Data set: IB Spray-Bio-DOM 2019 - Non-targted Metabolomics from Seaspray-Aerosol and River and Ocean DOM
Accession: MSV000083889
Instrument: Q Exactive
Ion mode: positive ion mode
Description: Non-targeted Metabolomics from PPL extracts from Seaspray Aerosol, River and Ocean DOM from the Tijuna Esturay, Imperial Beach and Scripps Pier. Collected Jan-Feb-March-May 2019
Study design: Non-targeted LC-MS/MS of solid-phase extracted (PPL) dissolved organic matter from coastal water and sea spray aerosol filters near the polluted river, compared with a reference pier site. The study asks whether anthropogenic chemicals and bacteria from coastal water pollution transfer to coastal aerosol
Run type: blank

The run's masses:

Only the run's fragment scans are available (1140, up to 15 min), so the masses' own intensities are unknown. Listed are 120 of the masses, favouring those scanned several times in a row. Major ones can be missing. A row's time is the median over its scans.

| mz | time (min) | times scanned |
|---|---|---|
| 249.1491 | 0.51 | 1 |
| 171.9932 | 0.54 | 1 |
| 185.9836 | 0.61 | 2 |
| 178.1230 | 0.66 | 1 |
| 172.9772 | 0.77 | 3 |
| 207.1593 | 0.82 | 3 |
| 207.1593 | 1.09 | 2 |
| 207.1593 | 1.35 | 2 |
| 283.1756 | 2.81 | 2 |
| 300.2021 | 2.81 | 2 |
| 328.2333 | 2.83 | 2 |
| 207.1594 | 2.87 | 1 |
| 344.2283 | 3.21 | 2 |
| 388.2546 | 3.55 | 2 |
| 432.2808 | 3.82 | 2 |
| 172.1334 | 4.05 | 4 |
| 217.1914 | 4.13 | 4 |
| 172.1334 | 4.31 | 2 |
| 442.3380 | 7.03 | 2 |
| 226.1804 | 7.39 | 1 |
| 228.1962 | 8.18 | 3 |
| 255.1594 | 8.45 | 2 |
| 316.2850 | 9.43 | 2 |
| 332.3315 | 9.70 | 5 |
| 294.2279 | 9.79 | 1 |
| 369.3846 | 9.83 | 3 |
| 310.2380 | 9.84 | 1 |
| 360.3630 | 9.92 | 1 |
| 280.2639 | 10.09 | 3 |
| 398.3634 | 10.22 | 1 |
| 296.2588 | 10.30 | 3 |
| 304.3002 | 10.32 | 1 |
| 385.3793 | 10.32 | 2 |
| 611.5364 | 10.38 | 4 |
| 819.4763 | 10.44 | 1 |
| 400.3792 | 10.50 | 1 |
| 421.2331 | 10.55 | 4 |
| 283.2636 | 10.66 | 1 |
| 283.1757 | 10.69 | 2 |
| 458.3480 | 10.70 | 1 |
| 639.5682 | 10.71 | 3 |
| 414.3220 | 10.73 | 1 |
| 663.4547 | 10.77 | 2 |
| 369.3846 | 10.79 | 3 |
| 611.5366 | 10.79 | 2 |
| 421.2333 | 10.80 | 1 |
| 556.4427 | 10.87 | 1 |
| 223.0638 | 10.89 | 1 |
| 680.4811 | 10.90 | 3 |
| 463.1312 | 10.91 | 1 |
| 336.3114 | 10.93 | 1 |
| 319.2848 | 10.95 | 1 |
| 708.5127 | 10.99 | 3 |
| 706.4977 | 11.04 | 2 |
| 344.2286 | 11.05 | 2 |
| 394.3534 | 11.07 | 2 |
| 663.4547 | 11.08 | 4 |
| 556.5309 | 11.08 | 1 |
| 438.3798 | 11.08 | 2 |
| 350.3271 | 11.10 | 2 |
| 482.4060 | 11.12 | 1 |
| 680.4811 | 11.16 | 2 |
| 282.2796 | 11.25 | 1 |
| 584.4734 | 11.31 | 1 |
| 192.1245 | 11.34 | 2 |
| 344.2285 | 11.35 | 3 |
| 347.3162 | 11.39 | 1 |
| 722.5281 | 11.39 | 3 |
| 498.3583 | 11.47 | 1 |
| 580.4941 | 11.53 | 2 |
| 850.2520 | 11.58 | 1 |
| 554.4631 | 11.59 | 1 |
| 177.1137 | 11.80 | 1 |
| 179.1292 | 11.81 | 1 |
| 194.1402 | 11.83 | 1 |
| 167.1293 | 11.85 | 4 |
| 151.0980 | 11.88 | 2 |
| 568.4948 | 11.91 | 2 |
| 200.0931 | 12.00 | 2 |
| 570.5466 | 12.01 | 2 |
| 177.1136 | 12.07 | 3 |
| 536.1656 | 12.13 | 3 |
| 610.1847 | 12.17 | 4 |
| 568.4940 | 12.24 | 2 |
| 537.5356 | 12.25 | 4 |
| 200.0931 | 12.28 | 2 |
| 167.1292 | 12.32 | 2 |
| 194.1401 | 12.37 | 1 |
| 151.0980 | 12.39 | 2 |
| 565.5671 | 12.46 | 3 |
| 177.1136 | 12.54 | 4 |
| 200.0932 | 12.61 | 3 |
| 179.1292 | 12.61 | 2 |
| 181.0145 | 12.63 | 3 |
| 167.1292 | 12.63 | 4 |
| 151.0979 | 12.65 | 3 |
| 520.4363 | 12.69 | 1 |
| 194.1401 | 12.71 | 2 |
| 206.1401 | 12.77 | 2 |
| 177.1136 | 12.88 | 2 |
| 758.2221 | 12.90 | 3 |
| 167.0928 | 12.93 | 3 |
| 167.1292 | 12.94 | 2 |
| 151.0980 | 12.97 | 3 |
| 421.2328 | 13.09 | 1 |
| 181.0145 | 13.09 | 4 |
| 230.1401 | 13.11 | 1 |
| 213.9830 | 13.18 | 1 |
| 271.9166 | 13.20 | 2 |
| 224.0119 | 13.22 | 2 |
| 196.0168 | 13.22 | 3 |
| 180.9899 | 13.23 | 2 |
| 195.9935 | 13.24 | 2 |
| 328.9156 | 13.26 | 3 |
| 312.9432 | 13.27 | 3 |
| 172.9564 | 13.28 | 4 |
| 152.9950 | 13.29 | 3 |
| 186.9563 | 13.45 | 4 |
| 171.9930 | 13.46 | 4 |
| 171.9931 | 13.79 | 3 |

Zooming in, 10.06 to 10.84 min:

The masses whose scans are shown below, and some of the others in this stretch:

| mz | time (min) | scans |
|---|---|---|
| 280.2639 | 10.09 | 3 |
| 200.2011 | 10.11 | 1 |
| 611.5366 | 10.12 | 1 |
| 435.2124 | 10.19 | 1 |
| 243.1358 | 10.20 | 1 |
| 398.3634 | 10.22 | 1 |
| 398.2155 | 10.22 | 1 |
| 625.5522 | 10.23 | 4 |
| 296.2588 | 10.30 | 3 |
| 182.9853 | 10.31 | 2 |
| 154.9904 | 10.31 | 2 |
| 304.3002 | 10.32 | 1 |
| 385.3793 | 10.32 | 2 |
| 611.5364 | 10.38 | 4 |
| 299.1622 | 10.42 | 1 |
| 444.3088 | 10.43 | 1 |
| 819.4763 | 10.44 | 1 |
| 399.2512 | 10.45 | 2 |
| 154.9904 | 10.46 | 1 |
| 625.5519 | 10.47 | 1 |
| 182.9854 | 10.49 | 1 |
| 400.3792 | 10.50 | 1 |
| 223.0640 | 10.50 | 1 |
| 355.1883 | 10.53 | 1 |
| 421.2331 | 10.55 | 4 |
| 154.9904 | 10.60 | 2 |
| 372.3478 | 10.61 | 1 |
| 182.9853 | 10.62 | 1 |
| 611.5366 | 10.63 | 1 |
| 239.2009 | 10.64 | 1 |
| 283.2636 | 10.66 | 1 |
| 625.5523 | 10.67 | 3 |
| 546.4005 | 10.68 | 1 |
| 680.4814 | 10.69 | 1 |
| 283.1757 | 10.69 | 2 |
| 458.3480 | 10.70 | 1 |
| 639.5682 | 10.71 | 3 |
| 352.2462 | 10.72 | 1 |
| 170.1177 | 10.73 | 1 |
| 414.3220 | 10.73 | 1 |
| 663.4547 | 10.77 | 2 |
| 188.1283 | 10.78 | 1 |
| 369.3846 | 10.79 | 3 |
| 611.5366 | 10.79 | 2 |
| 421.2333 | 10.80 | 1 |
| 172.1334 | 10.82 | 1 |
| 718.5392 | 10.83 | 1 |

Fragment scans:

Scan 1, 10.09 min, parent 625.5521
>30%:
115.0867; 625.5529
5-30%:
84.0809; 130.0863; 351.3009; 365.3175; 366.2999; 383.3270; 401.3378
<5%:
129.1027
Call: C37H73N2O5+; most likely C37H72N2O5 as [M+H]+. No structure assigned. Likely class: Carboxylic acids and derivatives.
Ranked candidates for C37H72N2O5 [M+H]+: Ornithine-containing lipid, CC(C)CCCCCCCCCCCC(=O)OC(CCCCCCCCCCCC(C)C)CC(=O)NC(CCCN)C(=O)O: 0.14; CCCCCCCCCCCCCCCC(=O)OC(CCCCCCCC)CCCCCCC(=O)NC(CCCN)C(=O)O: 0.04; not listed: 0.82

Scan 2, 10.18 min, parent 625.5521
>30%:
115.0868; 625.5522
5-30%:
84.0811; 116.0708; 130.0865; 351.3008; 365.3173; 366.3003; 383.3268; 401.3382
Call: Fragments: 383.3268 C22H43N2O3+, 366.3003 C22H40NO3+, 365.3173 C22H41N2O2+, 115.0868 C5H11N2O+. C37H73N2O5+; most likely C37H72N2O5 as [M+H]+. No structure assigned. Likely class: Carboxylic acids and derivatives.
Ranked candidates for C37H72N2O5 [M+H]+: Ornithine-containing lipid, CC(C)CCCCCCCCCCCC(=O)OC(CCCCCCCCCCCC(C)C)CC(=O)NC(CCCN)C(=O)O: 0.14; CCCCCCCCCCCCCCCC(=O)OC(CCCCCCCC)CCCCCCC(=O)NC(CCCN)C(=O)O: 0.04; not listed: 0.82

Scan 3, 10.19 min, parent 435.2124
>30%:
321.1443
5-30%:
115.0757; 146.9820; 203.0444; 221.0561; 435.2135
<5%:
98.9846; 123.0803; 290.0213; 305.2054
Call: C18H37NaO8P+; most likely C18H37O8P as [M+Na]+. No structure assigned. Likely class: Organic phosphoric acids and derivatives.
Ranked candidates for C18H37O8P [M+Na]+: bis(2-butoxyethyl) 2-(4-oxobutoxy)ethyl phosphate, CCCCOCCOP(=O)(OCCOCCCC)OCCOCCCC=O: 0.11; CCCCOCCOP(=O)(OCCOCCCC)OCCOC(=O)CCC (in silico): 0.08; CCCCOCCOP(=O)(OCCOCCCC)OCCOC(=O)C(C)C (in silico): 0.03; not listed: 0.78

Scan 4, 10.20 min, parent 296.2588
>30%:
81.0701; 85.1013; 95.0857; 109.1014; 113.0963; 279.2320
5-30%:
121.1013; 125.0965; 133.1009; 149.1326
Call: The ion is C18H34NO2+.

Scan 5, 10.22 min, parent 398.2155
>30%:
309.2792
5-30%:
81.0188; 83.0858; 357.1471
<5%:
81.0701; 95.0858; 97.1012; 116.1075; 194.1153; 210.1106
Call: Tentative composition C18H33NNaO7+. This ion alone may not settle the call. Much of the strong signal is not assigned to this ion.

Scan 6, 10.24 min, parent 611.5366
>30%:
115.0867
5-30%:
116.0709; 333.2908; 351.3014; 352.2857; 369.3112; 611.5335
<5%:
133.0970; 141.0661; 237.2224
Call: C36H71N2O5+; most likely C36H70N2O5 as [M+H]+. No structure assigned. Likely class: Carboxylic acids and derivatives.
Ranked candidates for C36H70N2O5 [M+H]+: CCCCCCCCCCCCCC(CC(=O)NC(CCCN)C(=O)O)OC(=O)CCCCCCCCCCCC(C)C (in silico): 0.08; CCCCCCCCCCCCCCC(=O)OC(CCCCCCCCCCCCC)CC(=O)NC(CCCN)C(=O)O (in silico): 0.03; CC(C)CCCCCCCCCCCC(=O)OC(CCCCCCCCCCC(C)C)CC(=O)NC(CCCN)C(=O)O (in silico): 0.03; not listed: 0.86

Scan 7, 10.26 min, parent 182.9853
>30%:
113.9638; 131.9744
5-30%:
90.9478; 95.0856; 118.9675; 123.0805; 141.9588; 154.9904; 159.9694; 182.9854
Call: Reads as inorganic or metal-containing ion. A better scan would help confirm this.

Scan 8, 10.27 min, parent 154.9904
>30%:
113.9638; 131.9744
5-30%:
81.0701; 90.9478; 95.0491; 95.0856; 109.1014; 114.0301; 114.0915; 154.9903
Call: Probably not a sample metabolite as such: iron adduct ion, FeC4H7N2O+.

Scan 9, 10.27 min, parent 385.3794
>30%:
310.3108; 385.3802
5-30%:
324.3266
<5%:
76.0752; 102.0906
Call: C23H49N2O2+; most likely C23H48N2O2 as [M+H]+. No structure assigned.
Ranked candidates for C23H48N2O2 [M+H]+: N-[2-[2-hydroxyethyl(methyl)amino]ethyl]octadecanamide, CCCCCCCCCCCCCCCCCC(=O)NCCN(C)CCO: 0.13; N-[2-(3-hydroxypropylamino)ethyl]octadecanamide, CCCCCCCCCCCCCCCCCC(=O)NCCNCCCO: 0.10; N-[3-[2-hydroxyethyl(methyl)amino]propyl]heptadecanamide, CCCCCCCCCCCCCCCCC(=O)NCCCN(C)CCO: 0.04; not listed: 0.73

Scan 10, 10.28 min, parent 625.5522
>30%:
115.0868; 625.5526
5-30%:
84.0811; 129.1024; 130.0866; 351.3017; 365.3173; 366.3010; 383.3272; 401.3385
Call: C37H73N2O5+; most likely C37H72N2O5 as [M+H]+. No structure assigned. Likely class: Carboxylic acids and derivatives.
Ranked candidates for C37H72N2O5 [M+H]+: Ornithine-containing lipid, CC(C)CCCCCCCCCCCC(=O)OC(CCCCCCCCCCCC(C)C)CC(=O)NC(CCCN)C(=O)O: 0.14; CCCCCCCCCCCCCCCC(=O)OC(CCCCCCCC)CCCCCCC(=O)NC(CCCN)C(=O)O: 0.04; not listed: 0.82

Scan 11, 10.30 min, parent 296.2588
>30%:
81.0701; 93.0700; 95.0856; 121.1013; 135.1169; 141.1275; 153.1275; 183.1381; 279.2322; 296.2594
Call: Fragment formulas: 279.2322 C18H31O2+, 153.1275 C10H17O+, 141.1275 C9H17O+, 81.0701 C6H9+. The ion is C18H34NO2+.

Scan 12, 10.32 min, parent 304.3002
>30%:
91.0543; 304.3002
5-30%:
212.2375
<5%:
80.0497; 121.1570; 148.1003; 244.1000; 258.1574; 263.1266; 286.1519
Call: Assigned ions: 212.2375 C14H30N+, 91.0543 C7H7+. C21H38N+; most likely C21H38N as [M]+. No structure assigned. Likely class: Benzene and substituted derivatives.

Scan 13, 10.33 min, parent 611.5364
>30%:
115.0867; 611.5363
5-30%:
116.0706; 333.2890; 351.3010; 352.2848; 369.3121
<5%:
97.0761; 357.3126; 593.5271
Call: C36H71N2O5+; most likely C36H70N2O5 as [M+H]+. No structure assigned. Likely class: Carboxylic acids and derivatives.
Ranked candidates for C36H70N2O5 [M+H]+: CCCCCCCCCCCCCC(CC(=O)NC(CCCN)C(=O)O)OC(=O)CCCCCCCCCCCC(C)C (in silico): 0.08; CCCCCCCCCCCCCCC(=O)OC(CCCCCCCCCCCCC)CC(=O)NC(CCCN)C(=O)O (in silico): 0.03; CC(C)CCCCCCCCCCCC(=O)OC(CCCCCCCCCCC(C)C)CC(=O)NC(CCCN)C(=O)O (in silico): 0.03; not listed: 0.86

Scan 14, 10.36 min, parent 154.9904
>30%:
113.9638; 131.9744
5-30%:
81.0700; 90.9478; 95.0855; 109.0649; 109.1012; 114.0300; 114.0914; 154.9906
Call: Probably not a sample metabolite as such: iron adduct ion, FeC4H7N2O+.

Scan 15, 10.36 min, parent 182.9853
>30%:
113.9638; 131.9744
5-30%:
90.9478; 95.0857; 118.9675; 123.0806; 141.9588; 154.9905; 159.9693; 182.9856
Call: Reads as inorganic or metal-containing ion. A better scan would help confirm this.

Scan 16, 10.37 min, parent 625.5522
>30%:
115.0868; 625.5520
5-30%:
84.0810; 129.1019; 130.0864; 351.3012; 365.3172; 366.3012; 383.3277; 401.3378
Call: C37H73N2O5+; most likely C37H72N2O5 as [M+H]+. No structure assigned. Likely class: Carboxylic acids and derivatives.
Ranked candidates for C37H72N2O5 [M+H]+: Ornithine-containing lipid, CC(C)CCCCCCCCCCCC(=O)OC(CCCCCCCCCCCC(C)C)CC(=O)NC(CCCN)C(=O)O: 0.14; CCCCCCCCCCCCCCCC(=O)OC(CCCCCCCC)CCCCCCC(=O)NC(CCCN)C(=O)O: 0.04; not listed: 0.82

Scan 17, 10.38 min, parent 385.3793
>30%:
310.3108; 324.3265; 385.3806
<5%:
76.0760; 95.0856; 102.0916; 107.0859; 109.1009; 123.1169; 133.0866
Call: Tentative composition C23H49N2O2+.
Ranked candidates for C23H48N2O2 [M+H]+: N,N-dimethyl-3-(octadecanoylamino)propan-1-amine oxide, CCCCCCCCCCCCCCCCCC(=O)NCCC[N+](C)(C)[O-]: 0.17; not listed: 0.83

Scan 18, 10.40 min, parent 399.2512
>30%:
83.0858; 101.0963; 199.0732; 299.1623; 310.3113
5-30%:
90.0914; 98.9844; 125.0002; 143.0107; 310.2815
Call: Peaks explained: 199.0732 C6H16O5P+, 101.0963 C6H13O+. C18H39O7P, seen as [M+H]+; assigned to Tri(butoxyethyl)phosphate, CCCCOCCOP(=O)(OCCOCCCC)OCCOCCCC. Likely class: Organic phosphoric acids and derivatives.
Ranked candidates for C18H39O7P [M+H]+: Tri(butoxyethyl)phosphate, CCCCOCCOP(=O)(OCCOCCCC)OCCOCCCC: 0.91; not listed: 0.09

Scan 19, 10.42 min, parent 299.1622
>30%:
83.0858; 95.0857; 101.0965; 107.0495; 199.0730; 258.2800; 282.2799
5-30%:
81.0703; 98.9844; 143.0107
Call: Fragments: 199.0730 C6H16O5P+, 101.0965 C6H13O+, 95.0857 C7H11+, 83.0858 C6H11+. The ion is C12H28O6P+. Likely class: Organic phosphoric acids and derivatives. May be an in-source fragment.

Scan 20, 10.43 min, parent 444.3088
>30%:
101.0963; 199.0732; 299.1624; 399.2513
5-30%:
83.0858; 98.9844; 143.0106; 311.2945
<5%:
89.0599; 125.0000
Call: C20H47NO7P+; most likely C20H43O7P as [M+NH4]+. No structure assigned.
Ranked candidates for C20H43O7P [M+NH4]+: CCCCCCOCCOP(=O)(OCCOCCCC)OCCOCCCC (in silico): 0.10; not listed: 0.90

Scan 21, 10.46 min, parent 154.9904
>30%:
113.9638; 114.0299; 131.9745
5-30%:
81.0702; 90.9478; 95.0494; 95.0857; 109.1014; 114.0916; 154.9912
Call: Probably not a sample metabolite as such: iron adduct ion, FeC4H7N2O+.

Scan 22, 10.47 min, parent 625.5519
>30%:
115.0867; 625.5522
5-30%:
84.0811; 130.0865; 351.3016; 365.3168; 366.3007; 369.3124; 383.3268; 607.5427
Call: C37H73N2O5+; most likely C37H72N2O5 as [M+H]+. No structure assigned. Likely class: Carboxylic acids and derivatives.
Ranked candidates for C37H72N2O5 [M+H]+: Ornithine-containing lipid, CC(C)CCCCCCCCCCCC(=O)OC(CCCCCCCCCCCC(C)C)CC(=O)NC(CCCN)C(=O)O: 0.14; CCCCCCCCCCCCCCCC(=O)OC(CCCCCCCC)CCCCCCC(=O)NC(CCCN)C(=O)O: 0.04; not listed: 0.82

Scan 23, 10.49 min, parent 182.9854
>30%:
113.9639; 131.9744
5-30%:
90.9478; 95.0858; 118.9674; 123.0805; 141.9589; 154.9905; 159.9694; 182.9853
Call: Reads as inorganic or metal-containing ion. A better scan would help confirm this.

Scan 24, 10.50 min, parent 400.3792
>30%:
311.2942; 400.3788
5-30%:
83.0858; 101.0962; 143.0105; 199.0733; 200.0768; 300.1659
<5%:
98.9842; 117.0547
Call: [M]+ of C24H50NO3; a weak lead is 2-hydroxyethyl-dimethyl-(2-octadecanoyloxyethyl)azanium, CCCCCCCCCCCCCCCCCC(=O)OCC[N+](C)(C)CCO or something close to it.

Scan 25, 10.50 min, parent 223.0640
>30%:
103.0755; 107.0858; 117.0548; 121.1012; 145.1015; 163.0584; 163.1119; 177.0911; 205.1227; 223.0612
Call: Fragments with one fitting formula: 117.0548 C5H9O3+, 107.0858 C8H11+, 103.0755 C5H11O2+.

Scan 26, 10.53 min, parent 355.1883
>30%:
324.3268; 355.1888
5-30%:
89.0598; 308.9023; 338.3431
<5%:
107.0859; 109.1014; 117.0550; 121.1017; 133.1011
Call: Tentative composition C20H28NaO4+. The call may need more than this one scan.

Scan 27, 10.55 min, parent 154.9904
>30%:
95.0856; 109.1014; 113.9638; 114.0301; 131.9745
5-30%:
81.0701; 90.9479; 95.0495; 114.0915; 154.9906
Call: Probably not a sample metabolite as such: iron adduct ion, FeC4H7N2O+.

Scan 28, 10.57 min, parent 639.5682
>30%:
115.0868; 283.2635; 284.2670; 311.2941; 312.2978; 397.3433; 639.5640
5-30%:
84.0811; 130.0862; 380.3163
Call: Fragments with one fitting formula: 130.0862 C6H12NO2+, 115.0868 C5H11N2O+, 84.0811 C5H10N+. Commonly read as 84.0811 (lysine or pipecolate immonium), though other structures fit.

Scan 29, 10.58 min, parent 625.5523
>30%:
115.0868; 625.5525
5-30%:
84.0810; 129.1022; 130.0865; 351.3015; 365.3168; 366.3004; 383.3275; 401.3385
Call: Assigned product ions: 383.3275 C22H43N2O3+, 365.3168 C22H41N2O2+, 130.0865 C6H12NO2+, 115.0868 C5H11N2O+. C37H73N2O5+; most likely C37H72N2O5 as [M+H]+. No structure assigned. Likely class: Carboxylic acids and derivatives.
Ranked candidates for C37H72N2O5 [M+H]+: Ornithine-containing lipid, CC(C)CCCCCCCCCCCC(=O)OC(CCCCCCCCCCCC(C)C)CC(=O)NC(CCCN)C(=O)O: 0.14; CCCCCCCCCCCCCCCC(=O)OC(CCCCCCCC)CCCCCCC(=O)NC(CCCN)C(=O)O: 0.04; not listed: 0.82

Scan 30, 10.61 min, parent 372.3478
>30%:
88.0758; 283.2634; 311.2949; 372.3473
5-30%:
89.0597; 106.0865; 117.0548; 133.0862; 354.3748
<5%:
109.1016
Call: C22H46NO3+; most likely C22H45NO3 as [M+H]+. No structure assigned. Likely class: Fatty Acyls.
Ranked candidates for C22H45NO3 [M+H]+: N,N-bis(2-hydroxyethyl)octadecanamide, CCCCCCCCCCCCCCCCCC(=O)N(CCO)CCO: 0.28; 2-(2-hydroxyethylamino)ethyl octadecanoate, CCCCCCCCCCCCCCCCCC(=O)OCCNCCO: 0.24; not listed: 0.48

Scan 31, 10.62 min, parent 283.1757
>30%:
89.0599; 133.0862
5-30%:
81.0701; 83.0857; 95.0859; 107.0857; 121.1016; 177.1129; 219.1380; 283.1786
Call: Fragments: 177.1129 C8H17O4+, 133.0862 C6H13O3+, 107.0857 C8H11+, 95.0859 C7H11+, 89.0599 C4H9O2+, 81.0701 C6H9+. Likely Hexaethylene glycol, OCCOCCOCCOCCOCCOCCO or a close isomer (C12H26O7, [M+H]+).
Ranked candidates for C12H26O7 [M+H]+: Hexaethylene glycol, OCCOCCOCCOCCOCCOCCO: 0.34; not listed: 0.66

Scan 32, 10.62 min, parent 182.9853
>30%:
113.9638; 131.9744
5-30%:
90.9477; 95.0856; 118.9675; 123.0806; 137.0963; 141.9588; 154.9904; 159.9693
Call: Reads as inorganic or metal-containing ion. A better scan would help confirm this.

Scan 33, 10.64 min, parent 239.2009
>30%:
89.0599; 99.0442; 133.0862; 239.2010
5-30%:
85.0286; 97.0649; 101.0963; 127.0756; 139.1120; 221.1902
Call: The ion is C15H27O2+.

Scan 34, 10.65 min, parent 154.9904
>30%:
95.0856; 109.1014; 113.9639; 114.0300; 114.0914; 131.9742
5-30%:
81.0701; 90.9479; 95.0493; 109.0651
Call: Probably not a sample metabolite as such: iron adduct ion, FeC4H7N2O+. A better scan would help confirm this.

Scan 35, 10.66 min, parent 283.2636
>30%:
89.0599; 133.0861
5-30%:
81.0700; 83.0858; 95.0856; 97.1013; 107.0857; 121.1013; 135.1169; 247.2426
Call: Fragments: 135.1169 C10H15+, 121.1013 C9H13+, 97.1013 C7H13+, 95.0856 C7H11+, 83.0858 C6H11+, 81.0700 C6H9+. The ion is C18H35O2+. May be an in-source fragment.

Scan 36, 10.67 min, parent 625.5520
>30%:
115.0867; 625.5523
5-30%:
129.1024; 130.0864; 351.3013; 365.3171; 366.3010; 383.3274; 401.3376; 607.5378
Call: Peaks explained: 383.3274 C22H43N2O3+, 115.0867 C5H11N2O+. C37H73N2O5+; most likely C37H72N2O5 as [M+H]+. No structure assigned. Likely class: Carboxylic acids and derivatives.
Ranked candidates for C37H72N2O5 [M+H]+: Ornithine-containing lipid, CC(C)CCCCCCCCCCCC(=O)OC(CCCCCCCCCCCC(C)C)CC(=O)NC(CCCN)C(=O)O: 0.14; CCCCCCCCCCCCCCCC(=O)OC(CCCCCCCC)CCCCCCC(=O)NC(CCCN)C(=O)O: 0.04; not listed: 0.82

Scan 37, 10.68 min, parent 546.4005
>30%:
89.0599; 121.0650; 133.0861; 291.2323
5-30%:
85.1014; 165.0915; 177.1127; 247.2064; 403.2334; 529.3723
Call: Assigned ions: 403.2334 C20H35O8+, 291.2323 C19H31O2+, 247.2064 C17H27O+, 165.0915 C10H13O2+, 121.0650 C8H9O+, 85.1014 C6H13+. [M+NH4]+ of C29H52O8; a weak lead is CCCCCCCCCc1ccc(OCCOCCOCCOCCOCCOCCOCCO)cc1 or something close to it. Likely class: Benzene and substituted derivatives.
Ranked candidates for C29H52O8 [M+NH4]+: CCCCCCCCCc1ccc(OCCOCCOCCOCCOCCOCCOCCO)cc1: 0.22; CCCCCCC(C)(C)c1ccc(OCCOCCOCCOCCOCCOCCOCCO)cc1: 0.18; not listed: 0.60

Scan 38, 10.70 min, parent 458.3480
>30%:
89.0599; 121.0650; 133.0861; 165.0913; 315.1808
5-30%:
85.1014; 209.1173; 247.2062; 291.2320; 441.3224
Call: Assigned ions: 315.1808 C16H27O6+, 165.0913 C10H13O2+, 121.0650 C8H9O+, 85.1014 C6H13+. The ion is C25H48NO6+. Likely class: Benzene and substituted derivatives.

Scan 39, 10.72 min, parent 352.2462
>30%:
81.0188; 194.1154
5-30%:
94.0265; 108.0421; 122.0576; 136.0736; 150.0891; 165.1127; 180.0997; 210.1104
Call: C18H35NNaO4+; most likely C18H35NO4 as [M+Na]+. No structure assigned.
Ranked candidates for C18H35NO4 [M+Na]+: CCCCCCCCC1OOC(CCCCCCCC(N)=O)O1 (in silico): 0.19; not listed: 0.81

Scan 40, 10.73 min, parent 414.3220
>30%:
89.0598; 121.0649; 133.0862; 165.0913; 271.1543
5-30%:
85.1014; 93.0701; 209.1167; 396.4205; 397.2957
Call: C23H44NO5+; most likely C23H40O5 as [M+NH4]+. No structure assigned.

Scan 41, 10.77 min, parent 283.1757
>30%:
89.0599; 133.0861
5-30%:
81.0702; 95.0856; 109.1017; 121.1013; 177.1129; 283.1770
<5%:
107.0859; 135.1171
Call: Likely Hexaethylene glycol, OCCOCCOCCOCCOCCOCCO or a close isomer (C12H26O7, [M+H]+).
Ranked candidates for C12H26O7 [M+H]+: Hexaethylene glycol, OCCOCCOCCOCCOCCOCCO: 0.34; not listed: 0.66

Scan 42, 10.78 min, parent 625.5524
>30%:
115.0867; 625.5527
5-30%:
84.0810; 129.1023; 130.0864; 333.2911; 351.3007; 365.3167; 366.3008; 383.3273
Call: C37H73N2O5+; most likely C37H72N2O5 as [M+H]+. No structure assigned. Likely class: Carboxylic acids and derivatives.
Ranked candidates for C37H72N2O5 [M+H]+: Ornithine-containing lipid, CC(C)CCCCCCCCCCCC(=O)OC(CCCCCCCCCCCC(C)C)CC(=O)NC(CCCN)C(=O)O: 0.14; CCCCCCCCCCCCCCCC(=O)OC(CCCCCCCC)CCCCCCC(=O)NC(CCCN)C(=O)O: 0.04; not listed: 0.82

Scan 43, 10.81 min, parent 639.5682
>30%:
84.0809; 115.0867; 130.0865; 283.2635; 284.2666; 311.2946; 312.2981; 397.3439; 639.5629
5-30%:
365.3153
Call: Fragments with one fitting formula: 130.0865 C6H12NO2+, 115.0867 C5H11N2O+, 84.0809 C5H10N+. Commonly read as 84.0809 (lysine or pipecolate immonium), though other structures fit.

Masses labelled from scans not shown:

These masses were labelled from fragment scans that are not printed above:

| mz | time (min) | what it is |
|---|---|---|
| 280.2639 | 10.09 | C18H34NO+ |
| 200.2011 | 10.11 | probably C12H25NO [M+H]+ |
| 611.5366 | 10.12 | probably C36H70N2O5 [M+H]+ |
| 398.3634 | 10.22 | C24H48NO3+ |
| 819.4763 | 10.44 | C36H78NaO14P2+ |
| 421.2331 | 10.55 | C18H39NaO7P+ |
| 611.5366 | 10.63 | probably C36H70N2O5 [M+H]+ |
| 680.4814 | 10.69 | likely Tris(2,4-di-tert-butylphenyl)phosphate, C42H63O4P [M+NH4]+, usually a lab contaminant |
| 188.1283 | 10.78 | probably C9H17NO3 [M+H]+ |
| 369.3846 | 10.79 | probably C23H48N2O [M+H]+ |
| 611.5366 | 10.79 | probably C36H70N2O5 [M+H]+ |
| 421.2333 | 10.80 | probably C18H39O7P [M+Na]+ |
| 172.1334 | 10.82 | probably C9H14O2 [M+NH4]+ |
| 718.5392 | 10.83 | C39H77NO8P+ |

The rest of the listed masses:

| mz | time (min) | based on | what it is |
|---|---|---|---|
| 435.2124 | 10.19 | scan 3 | probably C18H37O8P [M+Na]+ |
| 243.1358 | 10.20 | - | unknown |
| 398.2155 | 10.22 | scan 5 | tentatively C18H33NNaO7+ (the spectrum may be mixed) |
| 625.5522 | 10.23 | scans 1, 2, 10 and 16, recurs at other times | probably C37H72N2O5 [M+H]+ (perhaps background, or a peak's tail) |
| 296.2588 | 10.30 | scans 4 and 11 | C18H34NO2+ |
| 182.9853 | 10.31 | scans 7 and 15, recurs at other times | probably an inorganic or metal-containing ion (perhaps background, or a peak's tail) |
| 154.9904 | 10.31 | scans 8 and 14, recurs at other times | probably an iron adduct ion (perhaps background, or a peak's tail) |
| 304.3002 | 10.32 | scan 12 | probably C21H38N [M]+ |
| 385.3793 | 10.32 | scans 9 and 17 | probably C23H48N2O2 [M+H]+ |
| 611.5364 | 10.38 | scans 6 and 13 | probably C36H70N2O5 [M+H]+ |
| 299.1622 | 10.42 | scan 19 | C12H28O6P+ |
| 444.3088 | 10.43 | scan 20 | probably C20H43O7P [M+NH4]+ |
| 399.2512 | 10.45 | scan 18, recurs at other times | Tri(butoxyethyl)phosphate, C18H39O7P [M+H]+, usually a lab contaminant (perhaps background, or a peak's tail) |
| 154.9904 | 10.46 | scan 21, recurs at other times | probably an iron adduct ion (perhaps background, or a peak's tail) |
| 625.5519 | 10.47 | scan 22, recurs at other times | probably C37H72N2O5 [M+H]+ (perhaps background, or a peak's tail) |
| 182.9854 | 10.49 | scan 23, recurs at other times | probably an inorganic or metal-containing ion (perhaps background, or a peak's tail) |
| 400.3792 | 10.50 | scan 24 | tentatively 2-hydroxyethyl-dimethyl-(2-octadecanoyloxyethyl)azanium or an isomer, C24H50NO3 [M]+, usually a lab contaminant |
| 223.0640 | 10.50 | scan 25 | unknown |
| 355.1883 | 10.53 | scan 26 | tentatively C20H28NaO4+ |
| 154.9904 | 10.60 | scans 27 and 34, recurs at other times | probably an iron adduct ion (perhaps background, or a peak's tail) |
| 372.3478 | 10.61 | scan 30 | probably C22H45NO3 [M+H]+ |
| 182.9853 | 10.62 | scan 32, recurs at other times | probably an inorganic or metal-containing ion (perhaps background, or a peak's tail) |
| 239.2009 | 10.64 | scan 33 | C15H27O2+ |
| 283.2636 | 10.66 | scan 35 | C18H35O2+ |
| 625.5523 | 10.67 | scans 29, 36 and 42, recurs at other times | probably C37H72N2O5 [M+H]+ (perhaps background, or a peak's tail) |
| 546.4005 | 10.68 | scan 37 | tentatively CCCCCCCCCc1ccc(OCCOCCOCCOCCOCCOCCOCCO)cc1 or an isomer, C29H52O8 [M+NH4]+, usually a lab contaminant |
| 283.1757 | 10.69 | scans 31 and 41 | likely Hexaethylene glycol or an isomer, C12H26O7 [M+H]+, usually a lab contaminant |
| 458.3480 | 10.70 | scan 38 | C25H48NO6+ |
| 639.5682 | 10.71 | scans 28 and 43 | unknown |
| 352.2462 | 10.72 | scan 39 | probably C18H35NO4 [M+Na]+ |
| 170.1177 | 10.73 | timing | probably [M+H-H2O]+ of the molecule that gives 188.1283 (C9H17NO3) |
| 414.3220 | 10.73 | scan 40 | probably C23H40O5 [M+NH4]+ |
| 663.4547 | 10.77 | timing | probably [M+H]+ of the molecule that gives 680.4814 (likely Tris(2,4-di-tert-butylphenyl)phosphate), usually a lab contaminant |

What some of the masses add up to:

- At 10.69 min, 2 masses probably come from one molecule, likely Tris(2,4-di-tert-butylphenyl)phosphate (C42H63O4P), usually a lab contaminant: 680.4814 [M+NH4]+ and 663.4547 [M+H]+.
- At 10.78 min, 2 masses probably come from one molecule, C9H17NO3: 188.1283 [M+H]+ and 170.1177 [M+H-H2O]+.